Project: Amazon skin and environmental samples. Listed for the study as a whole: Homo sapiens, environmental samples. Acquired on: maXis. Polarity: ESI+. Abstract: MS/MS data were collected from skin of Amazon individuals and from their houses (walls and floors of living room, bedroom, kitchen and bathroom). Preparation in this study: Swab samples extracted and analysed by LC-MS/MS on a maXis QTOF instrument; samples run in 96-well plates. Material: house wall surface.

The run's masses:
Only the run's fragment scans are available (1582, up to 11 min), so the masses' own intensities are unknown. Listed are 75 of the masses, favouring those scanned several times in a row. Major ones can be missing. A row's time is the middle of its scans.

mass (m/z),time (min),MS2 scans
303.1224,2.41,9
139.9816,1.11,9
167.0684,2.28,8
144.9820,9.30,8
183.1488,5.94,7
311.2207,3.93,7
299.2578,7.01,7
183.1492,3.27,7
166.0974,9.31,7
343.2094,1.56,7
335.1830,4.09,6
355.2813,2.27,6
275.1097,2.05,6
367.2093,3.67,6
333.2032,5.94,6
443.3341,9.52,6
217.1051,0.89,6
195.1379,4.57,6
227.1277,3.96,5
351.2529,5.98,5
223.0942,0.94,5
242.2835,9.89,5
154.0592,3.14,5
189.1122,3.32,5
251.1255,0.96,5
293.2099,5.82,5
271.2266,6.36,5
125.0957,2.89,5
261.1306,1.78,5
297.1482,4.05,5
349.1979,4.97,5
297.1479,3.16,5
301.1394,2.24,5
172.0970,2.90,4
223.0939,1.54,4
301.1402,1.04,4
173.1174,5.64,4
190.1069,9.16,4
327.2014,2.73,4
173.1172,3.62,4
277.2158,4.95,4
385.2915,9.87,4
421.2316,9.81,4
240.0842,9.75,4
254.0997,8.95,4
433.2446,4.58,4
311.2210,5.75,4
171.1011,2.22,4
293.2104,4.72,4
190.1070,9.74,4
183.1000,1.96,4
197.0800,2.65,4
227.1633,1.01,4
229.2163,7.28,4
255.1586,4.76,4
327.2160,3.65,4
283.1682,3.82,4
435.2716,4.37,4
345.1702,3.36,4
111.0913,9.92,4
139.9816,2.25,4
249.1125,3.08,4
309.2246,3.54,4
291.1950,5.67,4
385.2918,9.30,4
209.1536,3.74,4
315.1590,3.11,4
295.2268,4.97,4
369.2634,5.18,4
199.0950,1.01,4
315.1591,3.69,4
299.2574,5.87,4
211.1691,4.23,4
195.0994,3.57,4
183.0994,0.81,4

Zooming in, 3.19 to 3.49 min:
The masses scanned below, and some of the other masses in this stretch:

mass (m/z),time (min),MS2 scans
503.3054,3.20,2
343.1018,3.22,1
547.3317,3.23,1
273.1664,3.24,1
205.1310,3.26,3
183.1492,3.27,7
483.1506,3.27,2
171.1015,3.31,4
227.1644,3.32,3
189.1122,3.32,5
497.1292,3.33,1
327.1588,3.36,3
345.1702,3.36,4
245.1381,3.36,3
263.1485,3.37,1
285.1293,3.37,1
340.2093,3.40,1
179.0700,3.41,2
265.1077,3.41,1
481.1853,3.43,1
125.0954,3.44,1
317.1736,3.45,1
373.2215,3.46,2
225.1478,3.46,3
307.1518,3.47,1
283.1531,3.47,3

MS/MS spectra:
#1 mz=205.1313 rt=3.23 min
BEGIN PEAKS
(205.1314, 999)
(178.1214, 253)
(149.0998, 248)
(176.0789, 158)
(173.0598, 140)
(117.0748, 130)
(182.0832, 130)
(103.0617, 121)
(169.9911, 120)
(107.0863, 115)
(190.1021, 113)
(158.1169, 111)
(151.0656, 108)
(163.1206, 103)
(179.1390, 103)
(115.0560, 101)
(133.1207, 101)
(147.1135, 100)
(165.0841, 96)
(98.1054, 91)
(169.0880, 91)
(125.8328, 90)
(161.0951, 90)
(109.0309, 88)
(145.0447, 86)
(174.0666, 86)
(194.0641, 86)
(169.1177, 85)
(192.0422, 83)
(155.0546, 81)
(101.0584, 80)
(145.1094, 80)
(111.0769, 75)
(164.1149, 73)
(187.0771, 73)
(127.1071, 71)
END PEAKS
Ion formula C10H18N2NaO+; adduct and structure open. Another ion of the same compound would help confirm this.

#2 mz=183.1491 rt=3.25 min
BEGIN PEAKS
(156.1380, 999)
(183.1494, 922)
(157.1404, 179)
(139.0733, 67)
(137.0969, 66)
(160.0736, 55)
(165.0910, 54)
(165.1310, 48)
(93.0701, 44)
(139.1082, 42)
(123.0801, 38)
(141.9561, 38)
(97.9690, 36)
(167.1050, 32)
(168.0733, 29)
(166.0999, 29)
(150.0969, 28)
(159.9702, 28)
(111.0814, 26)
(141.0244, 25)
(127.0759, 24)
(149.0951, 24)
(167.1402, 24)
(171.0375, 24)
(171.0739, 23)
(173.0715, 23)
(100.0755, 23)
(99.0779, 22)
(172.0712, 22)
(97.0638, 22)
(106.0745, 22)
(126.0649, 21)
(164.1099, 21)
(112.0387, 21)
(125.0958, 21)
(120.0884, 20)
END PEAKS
Ion formula probably C10H19N2O+.
Annotated peaks:
183.1494 = C10H19N2O+ (precursor)
156.1380 = C9H18NO+ loss of HCN
137.0969 = C9H13O+ loss of CH6N2
93.0701 = C7H9+ loss of C3H10N2O

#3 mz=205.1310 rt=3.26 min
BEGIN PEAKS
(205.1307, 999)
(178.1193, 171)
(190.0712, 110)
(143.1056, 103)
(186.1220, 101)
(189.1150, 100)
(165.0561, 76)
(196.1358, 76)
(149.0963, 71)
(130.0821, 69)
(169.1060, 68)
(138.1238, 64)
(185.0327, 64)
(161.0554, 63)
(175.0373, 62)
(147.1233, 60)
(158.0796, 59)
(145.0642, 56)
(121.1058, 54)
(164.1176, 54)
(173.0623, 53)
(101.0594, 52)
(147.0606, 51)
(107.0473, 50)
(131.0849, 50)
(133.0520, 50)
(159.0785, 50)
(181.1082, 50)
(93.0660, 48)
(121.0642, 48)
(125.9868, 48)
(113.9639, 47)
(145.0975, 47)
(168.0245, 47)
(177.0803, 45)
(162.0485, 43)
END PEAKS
Ion formula C10H18N2NaO+; adduct and structure open. Another ion of the same compound would help confirm this.

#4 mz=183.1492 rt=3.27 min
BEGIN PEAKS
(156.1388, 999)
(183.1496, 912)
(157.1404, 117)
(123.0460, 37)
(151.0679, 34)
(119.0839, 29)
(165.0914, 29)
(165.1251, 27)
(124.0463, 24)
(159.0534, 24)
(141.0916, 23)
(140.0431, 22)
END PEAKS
Likely formula C10H18N2O ([M+H]+, ion C10H19N2O+). This scan alone may not settle the call.
Annotated peaks:
183.1496 = C10H19N2O+ (precursor)
156.1388 = C9H18NO+ loss of HCN

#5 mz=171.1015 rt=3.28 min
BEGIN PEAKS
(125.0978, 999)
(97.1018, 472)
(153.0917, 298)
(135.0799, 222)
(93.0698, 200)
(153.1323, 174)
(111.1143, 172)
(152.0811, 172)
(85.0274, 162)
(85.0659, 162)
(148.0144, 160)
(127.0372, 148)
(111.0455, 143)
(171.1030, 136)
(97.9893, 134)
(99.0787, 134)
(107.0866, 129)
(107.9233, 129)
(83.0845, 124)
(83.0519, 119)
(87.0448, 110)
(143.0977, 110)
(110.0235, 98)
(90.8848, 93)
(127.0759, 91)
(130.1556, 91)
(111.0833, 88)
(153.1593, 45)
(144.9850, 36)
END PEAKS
Likely formula C9H14O3 ([M+H]+, ion C9H15O3+).

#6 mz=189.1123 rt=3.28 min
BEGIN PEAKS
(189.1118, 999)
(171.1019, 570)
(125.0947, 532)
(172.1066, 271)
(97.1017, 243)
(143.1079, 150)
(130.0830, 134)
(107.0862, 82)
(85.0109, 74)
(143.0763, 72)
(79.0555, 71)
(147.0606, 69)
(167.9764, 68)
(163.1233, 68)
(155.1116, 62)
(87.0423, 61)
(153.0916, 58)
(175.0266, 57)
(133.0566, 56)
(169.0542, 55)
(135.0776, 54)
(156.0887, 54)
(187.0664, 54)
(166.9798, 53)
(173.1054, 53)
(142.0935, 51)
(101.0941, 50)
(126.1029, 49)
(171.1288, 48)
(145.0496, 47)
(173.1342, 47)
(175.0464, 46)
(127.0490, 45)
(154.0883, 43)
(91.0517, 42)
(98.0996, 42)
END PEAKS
Ion formula C9H17O4+; adduct and structure open.

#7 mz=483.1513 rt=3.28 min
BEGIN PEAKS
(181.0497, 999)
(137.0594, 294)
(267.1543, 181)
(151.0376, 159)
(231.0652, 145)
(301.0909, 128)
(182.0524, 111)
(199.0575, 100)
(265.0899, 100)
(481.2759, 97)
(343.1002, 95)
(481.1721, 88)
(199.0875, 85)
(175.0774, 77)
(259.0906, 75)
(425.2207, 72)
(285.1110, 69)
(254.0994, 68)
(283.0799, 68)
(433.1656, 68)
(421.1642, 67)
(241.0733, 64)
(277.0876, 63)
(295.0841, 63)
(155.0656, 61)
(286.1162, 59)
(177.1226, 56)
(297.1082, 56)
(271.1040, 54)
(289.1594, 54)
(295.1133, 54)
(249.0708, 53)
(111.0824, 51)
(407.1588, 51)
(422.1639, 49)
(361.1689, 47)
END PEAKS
Likely formula C22H26O12 ([M+H]+, ion C22H27O12+). Likely class: Tannins. This scan alone may not settle the call.
Annotated peaks:
343.1002 = C15H19O9+ loss of C7H8O3
301.0909 = C13H17O8+ loss of C9H10O4
285.1110 = C17H17O4+ loss of C5H10O8
283.0799 = C13H15O7+
271.1040 = C9H19O9+
231.0652 = C13H11O4+
181.0497 = C9H9O4+
137.0594 = C8H9O2+
Candidates for C22H26O12 [M+H]+, with the chance of each:
4-Hydroxy-2-methoxyphenol 1-O-(6-O-syringoyl)glucoside, COc1cc(O)ccc1OC1OC(COC(=O)c2cc(OC)c(O)c(OC)c2)C(O)C(O)C1O: 0.18
COc1cc(OC2OC(COC(=O)c3cc(OC)c(O)c(OC)c3)C(O)C(O)C2O)ccc1O: 0.10
none of these: 0.72

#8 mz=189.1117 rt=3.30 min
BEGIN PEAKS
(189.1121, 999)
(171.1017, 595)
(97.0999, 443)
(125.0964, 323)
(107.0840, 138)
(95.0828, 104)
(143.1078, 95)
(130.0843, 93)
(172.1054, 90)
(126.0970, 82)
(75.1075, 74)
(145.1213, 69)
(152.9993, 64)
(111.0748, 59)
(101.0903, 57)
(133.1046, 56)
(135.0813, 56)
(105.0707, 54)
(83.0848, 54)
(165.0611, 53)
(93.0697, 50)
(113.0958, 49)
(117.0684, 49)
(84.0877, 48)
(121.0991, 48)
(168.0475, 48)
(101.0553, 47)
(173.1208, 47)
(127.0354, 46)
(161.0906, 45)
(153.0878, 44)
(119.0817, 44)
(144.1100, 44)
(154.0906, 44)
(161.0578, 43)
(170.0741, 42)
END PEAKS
Ion formula C9H17O4+; adduct and structure open.

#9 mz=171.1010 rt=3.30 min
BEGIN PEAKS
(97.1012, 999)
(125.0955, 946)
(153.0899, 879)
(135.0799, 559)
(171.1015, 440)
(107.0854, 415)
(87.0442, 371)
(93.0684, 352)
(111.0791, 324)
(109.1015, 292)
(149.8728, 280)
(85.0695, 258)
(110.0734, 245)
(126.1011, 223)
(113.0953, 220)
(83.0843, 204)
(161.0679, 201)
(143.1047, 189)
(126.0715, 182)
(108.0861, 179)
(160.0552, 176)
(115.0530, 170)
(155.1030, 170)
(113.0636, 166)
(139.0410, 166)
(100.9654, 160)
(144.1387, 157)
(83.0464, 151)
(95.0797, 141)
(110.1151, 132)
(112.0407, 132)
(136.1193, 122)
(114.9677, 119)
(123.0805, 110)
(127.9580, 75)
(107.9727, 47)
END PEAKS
Ion formula C9H15O3+; adduct and structure open.

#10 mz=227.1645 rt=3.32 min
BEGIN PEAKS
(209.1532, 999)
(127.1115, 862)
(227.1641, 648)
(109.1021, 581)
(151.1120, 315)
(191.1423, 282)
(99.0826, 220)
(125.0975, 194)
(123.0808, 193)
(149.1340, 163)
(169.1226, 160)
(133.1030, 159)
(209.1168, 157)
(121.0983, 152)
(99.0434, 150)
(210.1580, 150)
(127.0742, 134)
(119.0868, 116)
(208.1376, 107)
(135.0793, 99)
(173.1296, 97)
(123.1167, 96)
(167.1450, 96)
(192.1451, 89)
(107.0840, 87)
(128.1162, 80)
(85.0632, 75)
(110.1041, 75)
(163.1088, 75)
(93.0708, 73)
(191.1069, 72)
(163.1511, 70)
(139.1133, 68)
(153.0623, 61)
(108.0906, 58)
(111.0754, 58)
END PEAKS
Likely formula C13H22O3 ([M+H]+, ion C13H23O3+).
Annotated peaks:
227.1641 = C13H23O3+ (precursor)
209.1532 = C13H21O2+ loss of H2O
191.1423 = C13H19O+ loss of 2 H2O
169.1226 = C10H17O2+ loss of C3H6O
151.1120 = C10H15O+ loss of C3H8O2
127.1115 = C8H15O+ loss of C5H8O2
123.1167 = C9H15+ loss of C4H8O3
123.0808 = C8H11O+ loss of C5H12O2
109.1021 = C8H13+ loss of C5H10O3
99.0434 = C5H7O2+ loss of C8H16O
93.0708 = C7H9+ loss of C6H14O3
Candidates for C13H22O3 [M+H]+, with the chance of each:
6,6-dimethyl-2,5,10-undecanetrione, CC(=O)CCCC(C)(C)C(=O)CCC(C)=O: 0.19
none of these: 0.81

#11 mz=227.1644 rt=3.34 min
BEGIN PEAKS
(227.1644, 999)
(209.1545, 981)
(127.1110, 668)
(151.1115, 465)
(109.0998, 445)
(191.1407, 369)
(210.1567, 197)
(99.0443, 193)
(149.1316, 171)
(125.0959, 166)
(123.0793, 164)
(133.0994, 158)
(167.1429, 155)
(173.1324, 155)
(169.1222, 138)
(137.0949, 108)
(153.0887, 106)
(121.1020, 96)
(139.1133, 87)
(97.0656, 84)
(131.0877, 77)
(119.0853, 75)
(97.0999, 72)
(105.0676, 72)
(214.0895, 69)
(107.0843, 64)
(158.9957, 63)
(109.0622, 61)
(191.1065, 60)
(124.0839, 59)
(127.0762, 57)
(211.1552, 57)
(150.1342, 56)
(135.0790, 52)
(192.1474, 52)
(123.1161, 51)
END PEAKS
Likely formula C13H22O3 ([M+H]+, ion C13H23O3+).
Annotated peaks:
227.1644 = C13H23O3+ (precursor)
209.1545 = C13H21O2+ loss of H2O
173.1324 = C13H17+ loss of 3 H2O
169.1222 = C10H17O2+ loss of C3H6O
167.1429 = C11H19O+ loss of C2H4O2
151.1115 = C10H15O+ loss of C3H8O2
149.1316 = C11H17+ loss of C2H6O3
127.1110 = C8H15O+ loss of C5H8O2
127.0762 = C7H11O2+ loss of C6H12O
125.0959 = C8H13O+ loss of C5H10O2
123.1161 = C9H15+ loss of C4H8O3
121.1020 = C9H13+ loss of C4H10O3
119.0853 = C9H11+
99.0443 = C5H7O2+ loss of C8H16O
97.0656 = C6H9O+ loss of C7H14O2
Candidates for C13H22O3 [M+H]+, with the chance of each:
6,6-dimethyl-2,5,10-undecanetrione, CC(=O)CCCC(C)(C)C(=O)CCC(C)=O: 0.19
none of these: 0.81

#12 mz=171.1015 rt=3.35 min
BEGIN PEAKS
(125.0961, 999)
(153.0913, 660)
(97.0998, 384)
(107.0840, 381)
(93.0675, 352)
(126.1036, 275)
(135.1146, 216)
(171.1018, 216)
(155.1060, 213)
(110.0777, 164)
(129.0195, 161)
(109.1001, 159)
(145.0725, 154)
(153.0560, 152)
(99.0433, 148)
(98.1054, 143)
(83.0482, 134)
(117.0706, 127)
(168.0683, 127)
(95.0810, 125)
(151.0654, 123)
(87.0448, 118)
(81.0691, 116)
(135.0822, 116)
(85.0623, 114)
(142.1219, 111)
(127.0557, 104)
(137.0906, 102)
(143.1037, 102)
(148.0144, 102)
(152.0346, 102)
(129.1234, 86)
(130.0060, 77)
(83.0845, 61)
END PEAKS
Ion formula C9H15O3+; adduct and structure open.

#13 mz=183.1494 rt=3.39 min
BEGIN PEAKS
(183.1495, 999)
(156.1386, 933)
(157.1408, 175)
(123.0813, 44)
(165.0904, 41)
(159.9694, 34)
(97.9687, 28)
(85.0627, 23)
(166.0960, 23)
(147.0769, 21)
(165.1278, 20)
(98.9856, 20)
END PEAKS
Ion formula C10H19N2O+; adduct and structure open. This scan alone may not settle the call.
Annotated peaks:
183.1495 = C10H19N2O+ (precursor)
156.1386 = C9H18NO+ loss of HCN
123.0813 = C8H11O+ loss of C2H8N2

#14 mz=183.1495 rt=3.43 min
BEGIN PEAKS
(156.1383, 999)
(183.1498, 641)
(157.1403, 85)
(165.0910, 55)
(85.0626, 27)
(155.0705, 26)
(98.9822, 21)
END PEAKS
Likely formula C10H18N2O ([M+H]+, ion C10H19N2O+). This scan alone may not settle the call.
Annotated peaks:
183.1498 = C10H19N2O+ (precursor)
156.1383 = C9H18NO+ loss of HCN

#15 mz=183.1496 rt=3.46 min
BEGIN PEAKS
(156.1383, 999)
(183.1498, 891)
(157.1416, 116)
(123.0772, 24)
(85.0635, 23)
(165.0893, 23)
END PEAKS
Likely formula C10H18N2O ([M+H]+, ion C10H19N2O+). This scan alone may not settle the call.
Annotated peaks:
183.1498 = C10H19N2O+ (precursor)
156.1383 = C9H18NO+ loss of HCN

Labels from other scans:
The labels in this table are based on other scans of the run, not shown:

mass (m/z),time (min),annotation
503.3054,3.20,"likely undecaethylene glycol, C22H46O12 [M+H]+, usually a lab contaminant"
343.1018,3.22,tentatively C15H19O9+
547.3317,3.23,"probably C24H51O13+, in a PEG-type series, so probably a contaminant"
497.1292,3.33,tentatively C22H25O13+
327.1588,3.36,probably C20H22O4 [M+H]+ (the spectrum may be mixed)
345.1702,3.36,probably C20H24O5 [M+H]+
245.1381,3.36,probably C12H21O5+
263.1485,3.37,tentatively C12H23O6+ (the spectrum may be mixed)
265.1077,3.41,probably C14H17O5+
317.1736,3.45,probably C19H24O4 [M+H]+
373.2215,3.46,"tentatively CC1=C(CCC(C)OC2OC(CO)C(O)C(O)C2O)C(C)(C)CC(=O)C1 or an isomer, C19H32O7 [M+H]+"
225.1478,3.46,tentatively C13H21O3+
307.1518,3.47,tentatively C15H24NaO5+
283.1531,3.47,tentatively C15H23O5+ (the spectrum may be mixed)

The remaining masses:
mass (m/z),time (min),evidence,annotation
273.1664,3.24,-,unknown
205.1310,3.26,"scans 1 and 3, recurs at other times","probably C10H18N2NaO+ (perhaps background, or a peak's tail)"
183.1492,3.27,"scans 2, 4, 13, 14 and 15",probably C10H18N2O [M+H]+
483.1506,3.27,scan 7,probably C22H26O12 [M+H]+
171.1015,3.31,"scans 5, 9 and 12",probably C9H14O3 [M+H]+
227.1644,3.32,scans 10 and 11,probably C13H22O3 [M+H]+
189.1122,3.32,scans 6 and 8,probably C9H17O4+
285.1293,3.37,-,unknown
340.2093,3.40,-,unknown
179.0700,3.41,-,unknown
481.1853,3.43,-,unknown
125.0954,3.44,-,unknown